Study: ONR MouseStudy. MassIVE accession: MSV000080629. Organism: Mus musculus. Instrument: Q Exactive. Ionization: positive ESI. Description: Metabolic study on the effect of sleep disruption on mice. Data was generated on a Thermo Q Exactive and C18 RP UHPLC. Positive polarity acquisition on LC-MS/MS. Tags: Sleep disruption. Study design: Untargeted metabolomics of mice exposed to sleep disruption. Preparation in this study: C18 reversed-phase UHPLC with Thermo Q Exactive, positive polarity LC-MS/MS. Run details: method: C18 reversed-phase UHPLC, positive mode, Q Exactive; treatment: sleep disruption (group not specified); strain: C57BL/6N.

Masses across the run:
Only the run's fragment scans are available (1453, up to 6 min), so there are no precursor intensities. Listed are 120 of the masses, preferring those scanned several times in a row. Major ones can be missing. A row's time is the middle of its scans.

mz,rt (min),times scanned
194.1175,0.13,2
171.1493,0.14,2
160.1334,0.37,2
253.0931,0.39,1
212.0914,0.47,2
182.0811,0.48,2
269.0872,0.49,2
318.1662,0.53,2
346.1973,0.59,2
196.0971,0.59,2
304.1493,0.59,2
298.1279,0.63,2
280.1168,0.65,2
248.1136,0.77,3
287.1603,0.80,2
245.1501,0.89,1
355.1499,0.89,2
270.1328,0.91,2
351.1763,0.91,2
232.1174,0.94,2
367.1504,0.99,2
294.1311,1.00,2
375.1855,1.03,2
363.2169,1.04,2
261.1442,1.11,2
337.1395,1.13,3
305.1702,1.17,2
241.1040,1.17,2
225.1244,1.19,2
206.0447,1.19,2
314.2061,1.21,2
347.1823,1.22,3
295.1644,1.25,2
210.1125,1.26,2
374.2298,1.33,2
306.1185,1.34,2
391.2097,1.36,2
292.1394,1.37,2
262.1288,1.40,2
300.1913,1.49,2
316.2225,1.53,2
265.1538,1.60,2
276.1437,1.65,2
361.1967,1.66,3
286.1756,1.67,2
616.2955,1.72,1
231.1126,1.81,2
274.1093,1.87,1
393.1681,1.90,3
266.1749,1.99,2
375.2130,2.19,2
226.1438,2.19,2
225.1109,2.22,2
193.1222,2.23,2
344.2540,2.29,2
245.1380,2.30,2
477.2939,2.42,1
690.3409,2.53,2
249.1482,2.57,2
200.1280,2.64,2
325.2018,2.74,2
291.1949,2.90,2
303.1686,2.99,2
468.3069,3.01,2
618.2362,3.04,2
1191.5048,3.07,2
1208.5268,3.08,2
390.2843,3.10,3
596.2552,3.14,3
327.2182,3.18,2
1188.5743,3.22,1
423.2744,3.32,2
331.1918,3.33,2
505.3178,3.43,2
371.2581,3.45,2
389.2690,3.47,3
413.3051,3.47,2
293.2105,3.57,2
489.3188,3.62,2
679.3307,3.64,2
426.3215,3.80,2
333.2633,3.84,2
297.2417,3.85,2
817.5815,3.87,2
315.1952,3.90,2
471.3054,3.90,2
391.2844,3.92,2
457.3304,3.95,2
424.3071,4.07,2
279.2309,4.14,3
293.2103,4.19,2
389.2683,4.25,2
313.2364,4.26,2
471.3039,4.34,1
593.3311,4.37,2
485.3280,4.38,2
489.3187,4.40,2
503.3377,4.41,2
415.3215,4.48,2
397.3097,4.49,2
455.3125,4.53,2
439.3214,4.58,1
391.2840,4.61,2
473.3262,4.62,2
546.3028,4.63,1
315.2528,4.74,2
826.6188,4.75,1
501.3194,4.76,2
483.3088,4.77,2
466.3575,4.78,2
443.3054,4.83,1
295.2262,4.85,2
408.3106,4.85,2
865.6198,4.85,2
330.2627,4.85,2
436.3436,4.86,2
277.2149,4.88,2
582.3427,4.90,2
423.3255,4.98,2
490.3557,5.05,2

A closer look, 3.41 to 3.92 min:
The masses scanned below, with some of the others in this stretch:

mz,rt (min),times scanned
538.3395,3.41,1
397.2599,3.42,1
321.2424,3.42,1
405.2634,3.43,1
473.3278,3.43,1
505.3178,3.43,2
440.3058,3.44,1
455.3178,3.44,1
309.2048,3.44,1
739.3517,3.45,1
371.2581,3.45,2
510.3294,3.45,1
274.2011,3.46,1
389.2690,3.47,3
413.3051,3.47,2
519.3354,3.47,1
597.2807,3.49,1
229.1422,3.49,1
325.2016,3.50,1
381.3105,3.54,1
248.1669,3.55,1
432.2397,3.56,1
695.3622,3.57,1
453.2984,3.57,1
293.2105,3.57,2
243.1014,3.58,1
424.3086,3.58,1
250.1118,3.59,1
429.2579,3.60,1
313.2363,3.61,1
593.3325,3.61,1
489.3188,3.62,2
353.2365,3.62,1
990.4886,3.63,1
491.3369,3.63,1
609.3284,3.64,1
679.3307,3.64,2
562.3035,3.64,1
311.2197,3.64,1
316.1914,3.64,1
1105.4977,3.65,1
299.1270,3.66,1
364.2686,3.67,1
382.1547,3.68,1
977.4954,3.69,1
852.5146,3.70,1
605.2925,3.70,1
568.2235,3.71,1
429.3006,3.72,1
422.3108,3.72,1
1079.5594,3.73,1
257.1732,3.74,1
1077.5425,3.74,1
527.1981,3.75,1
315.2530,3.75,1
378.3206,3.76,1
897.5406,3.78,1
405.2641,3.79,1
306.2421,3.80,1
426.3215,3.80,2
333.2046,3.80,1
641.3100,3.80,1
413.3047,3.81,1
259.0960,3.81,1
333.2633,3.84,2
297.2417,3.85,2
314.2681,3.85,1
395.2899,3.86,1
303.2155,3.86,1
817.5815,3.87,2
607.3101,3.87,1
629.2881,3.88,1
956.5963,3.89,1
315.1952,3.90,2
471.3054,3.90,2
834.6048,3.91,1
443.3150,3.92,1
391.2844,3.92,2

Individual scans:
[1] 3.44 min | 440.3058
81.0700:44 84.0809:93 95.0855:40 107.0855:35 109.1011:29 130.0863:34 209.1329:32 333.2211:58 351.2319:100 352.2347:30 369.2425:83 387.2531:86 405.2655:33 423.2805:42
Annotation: Precursor loses NH3 to 423.2805. Fragments with one fitting formula: 109.1011 C8H13+, 107.0855 C8H11+, 95.0855 C7H11+, 84.0809 C5H10N+, 81.0700 C6H9+.

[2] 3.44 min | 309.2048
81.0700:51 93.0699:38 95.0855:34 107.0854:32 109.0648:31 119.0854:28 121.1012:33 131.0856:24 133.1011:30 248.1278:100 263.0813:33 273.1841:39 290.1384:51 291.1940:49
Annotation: Best ion formula, uncertain: C18H29O4+.
Fragment ions: 81.0700: C6H9+ | 93.0699: C7H9+ | 95.0855: C7H11+ | 107.0854: C8H11+ | 109.0648: C7H9O+ | 119.0854: C9H11+ | 131.0856: C10H11+ | 273.1841: C18H25O2+ | 291.1940: C18H27O3+

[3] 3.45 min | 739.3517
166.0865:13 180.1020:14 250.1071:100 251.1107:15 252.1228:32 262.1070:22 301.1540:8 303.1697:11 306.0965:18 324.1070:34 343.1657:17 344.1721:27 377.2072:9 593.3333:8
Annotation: Not annotated.

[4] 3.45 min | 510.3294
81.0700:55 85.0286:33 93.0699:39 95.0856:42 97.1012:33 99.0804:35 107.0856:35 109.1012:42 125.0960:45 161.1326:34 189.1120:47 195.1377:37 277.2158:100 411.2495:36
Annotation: Likely formula C24H44O10 ([M+NH4]+, ion C24H48NO10+).
Fragment ions: 81.0700: C6H9+ | 85.0286: C4H5O2+ | 93.0699: C7H9+ | 95.0856: C7H11+ | 97.1012: C7H13+ | 99.0804: C6H11O+ | 107.0856: C8H11+ | 109.1012: C8H13+ | 125.0960: C8H13O+ | 161.1326: C12H17+ | 189.1120: C9H17O4+ | 195.1377: C12H19O2+ | 277.2158: C18H29O2+

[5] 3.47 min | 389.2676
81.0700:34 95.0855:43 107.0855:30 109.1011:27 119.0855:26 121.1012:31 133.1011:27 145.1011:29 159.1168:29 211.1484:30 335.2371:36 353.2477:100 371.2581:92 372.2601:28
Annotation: Composition C24H37O4+; not identified further. Likely class: Steroids and steroid derivatives.
Fragment ions: 81.0700: C6H9+ | 95.0855: C7H11+ | 107.0855: C8H11+ | 109.1011: C8H13+ | 119.0855: C9H11+ | 145.1011: C11H13+ | 159.1168: C12H15+ | 211.1484: C16H19+ | 335.2371: C24H31O+ | 353.2477: C24H33O2+ | 371.2581: C24H35O3+

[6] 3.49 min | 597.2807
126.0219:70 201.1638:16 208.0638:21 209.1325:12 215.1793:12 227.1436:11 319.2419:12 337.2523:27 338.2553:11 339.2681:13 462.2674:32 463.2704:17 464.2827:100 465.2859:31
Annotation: Not annotated.

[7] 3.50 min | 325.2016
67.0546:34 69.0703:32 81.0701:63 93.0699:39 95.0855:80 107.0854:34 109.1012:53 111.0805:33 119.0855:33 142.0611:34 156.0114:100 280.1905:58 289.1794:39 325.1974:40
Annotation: Precursor loses 2 H2O to 289.1794. Fragments with one fitting formula: 119.0855 C9H11+, 109.1012 C8H13+, 107.0854 C8H11+, 95.0855 C7H11+, 93.0699 C7H9+, 81.0701 C6H9+, 69.0703 C5H9+, 67.0546 C5H7+.

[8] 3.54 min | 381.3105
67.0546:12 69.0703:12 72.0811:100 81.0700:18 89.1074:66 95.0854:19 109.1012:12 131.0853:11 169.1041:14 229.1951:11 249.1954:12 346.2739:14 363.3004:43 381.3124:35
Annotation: Likely formula C22H40N2O3 ([M+H]+, ion C22H41N2O3+).
Fragment ions: 67.0546: C5H7+ | 69.0703: C5H9+ | 72.0811: C4H10N+ | 81.0700: C6H9+ | 89.1074: C4H13N2+ | 95.0854: C7H11+ | 109.1012: C8H13+ | 131.0853: C10H11+ | 249.1954: C15H25N2O+ | 346.2739: C22H36NO2+ | 363.3004: C22H39N2O2+ | 381.3124: C22H41N2O3+ (precursor)
Structure candidates for C22H40N2O3 [M+H]+, most likely first: CCCCCC(O)C=CC1CCC(=O)C1CCCCC(=O)NCCCCN (in silico) (11%) | not listed (89%)

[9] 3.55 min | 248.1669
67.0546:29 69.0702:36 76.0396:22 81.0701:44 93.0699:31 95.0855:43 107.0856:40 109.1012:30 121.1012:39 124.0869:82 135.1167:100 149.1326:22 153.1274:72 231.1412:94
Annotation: Best ion formula, uncertain: C12H26NO2S+. This ion alone may not settle the call.
Fragment ions: 67.0546: C5H7+ | 69.0702: C5H9+ | 81.0701: C6H9+ | 93.0699: C7H9+ | 95.0855: C7H11+ | 107.0856: C8H11+ | 109.1012: C8H13+ | 135.1167: C10H15+ | 149.1326: C11H17+ | 153.1274: C10H17O+ | 231.1412: C12H23O2S+

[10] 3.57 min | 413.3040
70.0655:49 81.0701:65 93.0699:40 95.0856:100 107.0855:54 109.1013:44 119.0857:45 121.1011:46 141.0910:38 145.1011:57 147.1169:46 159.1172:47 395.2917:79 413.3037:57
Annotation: Fragments with one fitting formula: 159.1172 C12H15+, 145.1011 C11H13+, 119.0857 C9H11+, 109.1013 C8H13+, 107.0855 C8H11+, 95.0856 C7H11+, 93.0699 C7H9+, 81.0701 C6H9+, 70.0655 C4H8N+.

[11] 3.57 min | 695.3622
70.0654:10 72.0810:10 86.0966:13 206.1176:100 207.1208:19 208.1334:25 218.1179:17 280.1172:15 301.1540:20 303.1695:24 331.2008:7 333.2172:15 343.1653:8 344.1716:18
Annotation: Fragments with one fitting formula: 86.0966 C5H12N+, 72.0810 C4H10N+, 70.0654 C4H8N+.

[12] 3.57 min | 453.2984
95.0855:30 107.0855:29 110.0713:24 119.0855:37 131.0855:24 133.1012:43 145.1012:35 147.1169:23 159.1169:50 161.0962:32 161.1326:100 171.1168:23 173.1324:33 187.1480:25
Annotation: Composition C29H41O4+; not identified further.
Fragment ions: 95.0855: C7H11+ | 107.0855: C8H11+ | 119.0855: C9H11+ | 131.0855: C10H11+ | 145.1012: C11H13+ | 159.1169: C12H15+ | 161.0962: C11H13O+ | 161.1326: C12H17+ | 171.1168: C13H15+ | 173.1324: C13H17+ | 187.1480: C14H19+

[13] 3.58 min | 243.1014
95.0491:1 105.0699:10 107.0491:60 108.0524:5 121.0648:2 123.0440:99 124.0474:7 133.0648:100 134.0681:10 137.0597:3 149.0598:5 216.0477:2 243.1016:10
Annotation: [M+H]+ of Equol (C15H14O3); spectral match. Oc1ccc(C2COc3cc(O)ccc3C2)cc1. Class: Isoflavonoids.
Fragment ions: 95.0491: C6H7O+ | 105.0699: C8H9+ | 107.0491: C7H7O+ hydroxybenzyl | 121.0648: C8H9O+ | 123.0440: C7H7O2+ | 133.0648: C9H9O+ | 137.0597: C8H9O2+ | 149.0598: C9H9O2+ | 243.1016: C15H15O3+ (precursor)

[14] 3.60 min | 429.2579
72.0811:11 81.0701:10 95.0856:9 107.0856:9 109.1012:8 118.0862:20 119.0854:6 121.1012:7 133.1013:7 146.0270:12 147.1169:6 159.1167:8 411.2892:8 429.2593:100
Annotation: Fragments with one fitting formula: 159.1167 C12H15+, 119.0854 C9H11+, 118.0862 C5H12NO2+, 109.1012 C8H13+, 107.0856 C8H11+, 95.0856 C7H11+, 81.0701 C6H9+, 72.0811 C4H10N+.

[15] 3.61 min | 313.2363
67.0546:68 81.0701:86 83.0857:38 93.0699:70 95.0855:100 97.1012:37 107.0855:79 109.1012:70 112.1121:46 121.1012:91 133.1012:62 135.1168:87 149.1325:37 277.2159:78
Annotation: A weak lead: FA 18:1;O3, C18H34O5, [M+H-H2O]+.
Fragment ions: 67.0546: C5H7+ | 81.0701: C6H9+ | 83.0857: C6H11+ | 93.0699: C7H9+ | 95.0855: C7H11+ | 97.1012: C7H13+ | 107.0855: C8H11+ | 109.1012: C8H13+ | 135.1168: C10H15+ | 149.1325: C11H17+ | 277.2159: C18H29O2+

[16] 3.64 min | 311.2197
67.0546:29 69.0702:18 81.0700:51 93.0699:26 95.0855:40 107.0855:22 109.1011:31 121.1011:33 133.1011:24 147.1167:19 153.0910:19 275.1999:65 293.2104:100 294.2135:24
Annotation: Composition C18H31O4+; not identified further.
Fragment ions: 67.0546: C5H7+ | 69.0702: C5H9+ | 81.0700: C6H9+ | 93.0699: C7H9+ | 95.0855: C7H11+ | 107.0855: C8H11+ | 109.1011: C8H13+ | 153.0910: C9H13O2+ | 275.1999: C18H27O2+ | 293.2104: C18H29O3+

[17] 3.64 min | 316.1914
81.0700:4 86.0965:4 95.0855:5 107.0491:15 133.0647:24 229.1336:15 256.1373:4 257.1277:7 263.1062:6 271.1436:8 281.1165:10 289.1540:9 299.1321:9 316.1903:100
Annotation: Fragments with one fitting formula: 95.0855 C7H11+, 86.0965 C5H12N+, 81.0700 C6H9+.

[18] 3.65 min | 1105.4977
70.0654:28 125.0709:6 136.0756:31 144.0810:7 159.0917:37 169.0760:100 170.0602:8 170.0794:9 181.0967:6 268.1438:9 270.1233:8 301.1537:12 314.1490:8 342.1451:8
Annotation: Fragments with one fitting formula: 159.0917 C10H11N2+, 144.0810 C10H10N+, 70.0654 C4H8N+.

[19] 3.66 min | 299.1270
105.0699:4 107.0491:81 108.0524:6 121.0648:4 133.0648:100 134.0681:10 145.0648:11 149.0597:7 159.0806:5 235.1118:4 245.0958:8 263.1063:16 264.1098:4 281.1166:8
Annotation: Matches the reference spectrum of Enterolactone. Formula C18H18O4, ion [M+H]+, structure O=C1OCC(Cc2cccc(O)c2)C1Cc1cccc(O)c1. Class: Lignans, neolignans and related compounds > Furanoid lignans.
Fragment ions: 105.0699: C8H9+ | 107.0491: C7H7O+ | 121.0648: C8H9O+ | 133.0648: C9H9O+ | 145.0648: C10H9O+ | 149.0597: C9H9O2+ | 159.0806: C11H11O+ | 235.1118: C17H15O+ | 245.0958: C18H13O+ | 263.1063: C18H15O2+ | 281.1166: C18H17O3+

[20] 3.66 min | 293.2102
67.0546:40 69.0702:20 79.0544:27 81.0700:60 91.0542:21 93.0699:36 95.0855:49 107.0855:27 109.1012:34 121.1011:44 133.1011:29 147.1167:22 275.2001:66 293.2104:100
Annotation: Composition C18H29O3+; not identified further. Likely class: Fatty Acyls.
Fragment ions: 67.0546: C5H7+ | 69.0702: C5H9+ | 79.0544: C6H7+ | 81.0700: C6H9+ | 91.0542: C7H7+ | 93.0699: C7H9+ | 95.0855: C7H11+ | 107.0855: C8H11+ | 109.1012: C8H13+ | 275.2001: C18H27O2+ | 293.2104: C18H29O3+ (precursor)

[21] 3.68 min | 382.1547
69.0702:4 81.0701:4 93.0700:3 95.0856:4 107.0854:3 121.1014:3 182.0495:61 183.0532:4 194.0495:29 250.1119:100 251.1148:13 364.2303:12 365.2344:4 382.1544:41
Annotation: [M+H]+ of C16H23N5O4S, probably CSc1nc(NCC=C(C)C)c2ncn(C3OC(CO)C(O)C3O)c2n1. Likely class: Purine nucleosides.
Fragment ions: 69.0702: C5H9+ | 182.0495: C6H8N5S+ | 250.1119: C11H16N5S+ | 382.1544: C16H24N5O4S+ (precursor)
Structure candidates for C16H23N5O4S [M+H]+, most likely first: CSc1nc(NCC=C(C)C)c2ncn(C3OC(CO)C(O)C3O)c2n1 (73%) | not listed (27%)

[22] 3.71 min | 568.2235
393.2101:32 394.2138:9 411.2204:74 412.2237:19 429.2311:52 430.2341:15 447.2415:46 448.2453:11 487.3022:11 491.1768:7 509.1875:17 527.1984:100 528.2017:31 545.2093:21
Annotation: No annotation.

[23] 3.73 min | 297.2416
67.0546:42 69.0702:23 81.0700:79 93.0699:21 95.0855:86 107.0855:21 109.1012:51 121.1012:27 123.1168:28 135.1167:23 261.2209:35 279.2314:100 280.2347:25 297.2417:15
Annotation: Composition C18H33O3+; not identified further.
Fragment ions: 67.0546: C5H7+ | 69.0702: C5H9+ | 81.0700: C6H9+ | 93.0699: C7H9+ | 95.0855: C7H11+ | 107.0855: C8H11+ | 109.1012: C8H13+ | 123.1168: C9H15+ | 135.1167: C10H15+ | 261.2209: C18H29O+ | 279.2314: C18H31O2+ | 297.2417: C18H33O3+ (precursor)

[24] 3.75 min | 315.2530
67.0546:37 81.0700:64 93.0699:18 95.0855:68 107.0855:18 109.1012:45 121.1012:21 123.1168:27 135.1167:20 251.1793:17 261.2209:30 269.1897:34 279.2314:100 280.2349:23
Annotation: Precursor loses 2 H2O to 279.2314, 3 H2O to 261.2209. Fragments with one fitting formula: 123.1168 C9H15+, 109.1012 C8H13+, 107.0855 C8H11+, 95.0855 C7H11+, 93.0699 C7H9+, 81.0700 C6H9+, 67.0546 C5H7+.

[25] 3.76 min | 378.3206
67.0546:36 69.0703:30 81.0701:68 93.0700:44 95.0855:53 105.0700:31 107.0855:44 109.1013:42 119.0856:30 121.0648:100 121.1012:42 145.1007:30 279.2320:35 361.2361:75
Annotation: Best ion formula, uncertain: C20H44NO5+. The call may need more than this one scan.
Fragment ions: 67.0546: C5H7+ | 69.0703: C5H9+ | 81.0701: C6H9+ | 93.0700: C7H9+ | 95.0855: C7H11+ | 105.0700: C8H9+ | 107.0855: C8H11+ | 109.1013: C8H13+ | 119.0856: C9H11+ | 121.0648: C8H9O+ | 145.1007: C11H13+ | 279.2320: C18H31O2+

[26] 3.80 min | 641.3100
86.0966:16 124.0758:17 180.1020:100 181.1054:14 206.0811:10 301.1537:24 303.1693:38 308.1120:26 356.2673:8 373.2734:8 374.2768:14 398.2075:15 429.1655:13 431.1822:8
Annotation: Fragments with one fitting formula: 86.0966 C5H12N+.

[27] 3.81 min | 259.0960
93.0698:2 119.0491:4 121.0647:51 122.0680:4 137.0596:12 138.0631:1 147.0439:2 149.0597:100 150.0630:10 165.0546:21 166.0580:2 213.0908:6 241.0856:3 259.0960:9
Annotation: Best structure, with high confidence: O-Desmethylangolensin, CC(C(=O)c1ccc(O)cc1O)c1ccc(O)cc1 (C15H14O4, [M+H]+). Likely class: Stilbenes.
Fragment ions: 119.0491: C8H7O+ | 121.0647: C8H9O+ | 137.0596: C8H9O2+ | 149.0597: C9H9O2+ | 165.0546: C9H9O3+ | 213.0908: C14H13O2+ | 259.0960: C15H15O4+ (precursor)
Structure candidates for C15H14O4 [M+H]+, most likely first: O-Desmethylangolensin, CC(C(=O)c1ccc(O)cc1O)c1ccc(O)cc1 (97%) | not listed (3%)

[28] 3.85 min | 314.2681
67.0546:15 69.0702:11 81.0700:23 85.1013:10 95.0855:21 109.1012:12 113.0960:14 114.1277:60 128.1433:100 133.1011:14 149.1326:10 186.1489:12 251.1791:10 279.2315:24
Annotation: Best ion formula, uncertain: C18H36NO3+.
Fragment ions: 67.0546: C5H7+ | 69.0702: C5H9+ | 81.0700: C6H9+ | 85.1013: C6H13+ | 95.0855: C7H11+ | 109.1012: C8H13+ | 113.0960: C7H13O+ | 114.1277: C7H16N+ | 128.1433: C8H18N+ | 149.1326: C11H17+ | 186.1489: C10H20NO2+ | 279.2315: C18H31O2+

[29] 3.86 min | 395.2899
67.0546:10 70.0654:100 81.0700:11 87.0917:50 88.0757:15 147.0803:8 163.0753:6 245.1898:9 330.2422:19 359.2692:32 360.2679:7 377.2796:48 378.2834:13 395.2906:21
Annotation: Composition C22H39N2O4+; not identified further.
Fragment ions: 67.0546: C5H7+ | 70.0654: C4H8N+ | 81.0700: C6H9+ | 87.0917: C4H11N2+ | 88.0757: C4H10NO+ | 147.0803: C10H11O+ | 163.0753: C10H11O2+ | 245.1898: C17H25O+ | 330.2422: C21H32NO2+ | 359.2692: C22H35N2O2+ | 377.2796: C22H37N2O3+ | 395.2906: C22H39N2O4+ (precursor)

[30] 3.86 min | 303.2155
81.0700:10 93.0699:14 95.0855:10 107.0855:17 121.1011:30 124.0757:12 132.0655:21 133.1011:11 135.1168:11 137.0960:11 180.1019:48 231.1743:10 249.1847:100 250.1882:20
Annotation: Best ion formula, uncertain: C16H31O5+. This ion alone may not settle the call.
Fragment ions: 81.0700: C6H9+ | 93.0699: C7H9+ | 95.0855: C7H11+ | 107.0855: C8H11+ | 135.1168: C10H15+ | 137.0960: C9H13O+ | 231.1743: C16H23O+ | 249.1847: C16H25O2+

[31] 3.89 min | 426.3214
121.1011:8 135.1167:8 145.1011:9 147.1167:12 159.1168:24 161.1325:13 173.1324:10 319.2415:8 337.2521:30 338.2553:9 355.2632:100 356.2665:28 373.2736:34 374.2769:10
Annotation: Level 3: C24H40O5 | [M+NH4]+ | cholic acid or isomer | CC(CCC(=O)O)C1CCC2C3C(O)CC4CC(O)CCC4(C)C3CC(O)C12C. Class: Steroids and steroid derivatives.
Fragment ions: 135.1167: C10H15+ | 145.1011: C11H13+ | 159.1168: C12H15+ | 161.1325: C12H17+ | 173.1324: C13H17+ | 337.2521: C24H33O+ | 355.2632: C24H35O2+ | 373.2736: C24H37O3+

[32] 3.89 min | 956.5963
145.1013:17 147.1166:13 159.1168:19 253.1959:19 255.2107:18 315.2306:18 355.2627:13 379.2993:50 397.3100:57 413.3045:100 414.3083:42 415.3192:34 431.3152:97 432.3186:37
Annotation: Fragments with one fitting formula: 159.1168 C12H15+, 145.1013 C11H13+.

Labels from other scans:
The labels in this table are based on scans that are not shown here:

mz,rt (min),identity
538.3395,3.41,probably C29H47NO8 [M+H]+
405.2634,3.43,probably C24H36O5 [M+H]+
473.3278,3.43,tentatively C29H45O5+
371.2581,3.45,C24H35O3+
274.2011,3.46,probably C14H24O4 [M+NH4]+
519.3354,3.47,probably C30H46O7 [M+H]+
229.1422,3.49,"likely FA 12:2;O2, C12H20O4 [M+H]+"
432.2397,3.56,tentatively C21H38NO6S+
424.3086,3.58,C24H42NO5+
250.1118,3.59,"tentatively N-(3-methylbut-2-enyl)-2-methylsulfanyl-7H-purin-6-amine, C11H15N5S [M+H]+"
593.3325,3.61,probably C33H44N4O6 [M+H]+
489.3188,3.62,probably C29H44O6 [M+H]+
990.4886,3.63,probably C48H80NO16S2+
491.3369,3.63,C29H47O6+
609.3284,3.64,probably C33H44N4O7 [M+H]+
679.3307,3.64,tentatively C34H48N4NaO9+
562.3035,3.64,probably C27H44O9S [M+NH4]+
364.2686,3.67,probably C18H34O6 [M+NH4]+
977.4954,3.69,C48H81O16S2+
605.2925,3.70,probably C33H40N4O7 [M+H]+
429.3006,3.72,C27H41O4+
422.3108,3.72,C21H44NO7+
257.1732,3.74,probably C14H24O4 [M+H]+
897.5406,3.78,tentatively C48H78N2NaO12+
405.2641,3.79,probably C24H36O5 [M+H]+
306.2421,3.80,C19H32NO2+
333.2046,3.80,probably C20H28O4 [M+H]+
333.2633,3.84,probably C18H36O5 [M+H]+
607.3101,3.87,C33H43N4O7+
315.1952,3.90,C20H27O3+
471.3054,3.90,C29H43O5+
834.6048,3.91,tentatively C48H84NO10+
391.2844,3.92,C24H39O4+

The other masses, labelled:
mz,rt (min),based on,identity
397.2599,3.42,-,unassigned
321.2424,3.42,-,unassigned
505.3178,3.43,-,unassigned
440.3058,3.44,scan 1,unassigned
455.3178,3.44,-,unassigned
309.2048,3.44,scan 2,tentatively C18H29O4+
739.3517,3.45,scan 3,unassigned
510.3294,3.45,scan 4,probably C24H44O10 [M+NH4]+
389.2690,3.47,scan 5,C24H37O4+
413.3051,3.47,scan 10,unassigned
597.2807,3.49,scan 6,unassigned
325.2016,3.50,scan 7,unassigned
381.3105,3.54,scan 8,probably C22H40N2O3 [M+H]+
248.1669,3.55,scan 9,tentatively C12H26NO2S+
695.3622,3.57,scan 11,unassigned
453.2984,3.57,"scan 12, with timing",probably [M+H-2H2O]+ of the molecule that gives 489.3188 (C29H44O6)
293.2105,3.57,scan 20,C18H29O3+
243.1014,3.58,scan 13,"putatively Equol, C15H14O3 [M+H]+"
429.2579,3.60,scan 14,unassigned
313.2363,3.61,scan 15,"tentatively FA 18:1;O3, C18H34O5 [M+H-H2O]+"
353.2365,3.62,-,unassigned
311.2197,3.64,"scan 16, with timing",probably [M+H-2H2O]+ of the molecule that gives 364.2686 (C18H34O6)
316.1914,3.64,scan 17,unassigned
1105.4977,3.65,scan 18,unassigned
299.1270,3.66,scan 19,"putatively Enterolactone, C18H18O4 [M+H]+"
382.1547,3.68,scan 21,"likely CSc1nc(NCC=C(C)C)c2ncn(C3OC(CO)C(O)C3O)c2n1, C16H23N5O4S [M+H]+"
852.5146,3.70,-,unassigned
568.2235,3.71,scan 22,unassigned
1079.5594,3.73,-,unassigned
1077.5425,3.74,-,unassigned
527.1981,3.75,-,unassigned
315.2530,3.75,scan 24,unassigned
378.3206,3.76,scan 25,tentatively C20H44NO5+
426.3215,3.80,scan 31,"tentatively cholic acid or an isomer, C24H40O5 [M+NH4]+"
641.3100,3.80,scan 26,unassigned
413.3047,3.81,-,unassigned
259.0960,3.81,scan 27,"O-Desmethylangolensin, C15H14O4 [M+H]+"
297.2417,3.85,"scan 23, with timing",probably [M+H-2H2O]+ of the molecule that gives 333.2633 (C18H36O5)
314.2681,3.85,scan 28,tentatively C18H36NO3+
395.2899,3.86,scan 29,C22H39N2O4+
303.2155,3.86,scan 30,tentatively C16H31O5+
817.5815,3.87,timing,probably [2M+H]+ of the molecule that gives 426.3215 (tentatively cholic acid or an isomer)
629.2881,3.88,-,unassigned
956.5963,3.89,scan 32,unassigned
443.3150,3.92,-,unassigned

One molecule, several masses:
- At 3.62 min, 2 masses probably come from one molecule, C29H44O6: 489.3188 [M+H]+ and 453.2984 [M+H-2H2O]+.
- At 3.67 min, 2 masses probably come from one molecule, C18H34O6: 364.2686 [M+NH4]+ and 311.2197 [M+H-2H2O]+.
- At 3.80 min, 2 masses probably come from one molecule, tentatively cholic acid or an isomer (C24H40O5): 426.3215 [M+NH4]+ and 817.5815 [2M+H]+.
- At 3.84 min, 2 masses probably come from one molecule, C18H36O5: 333.2633 [M+H]+ and 297.2417 [M+H-2H2O]+.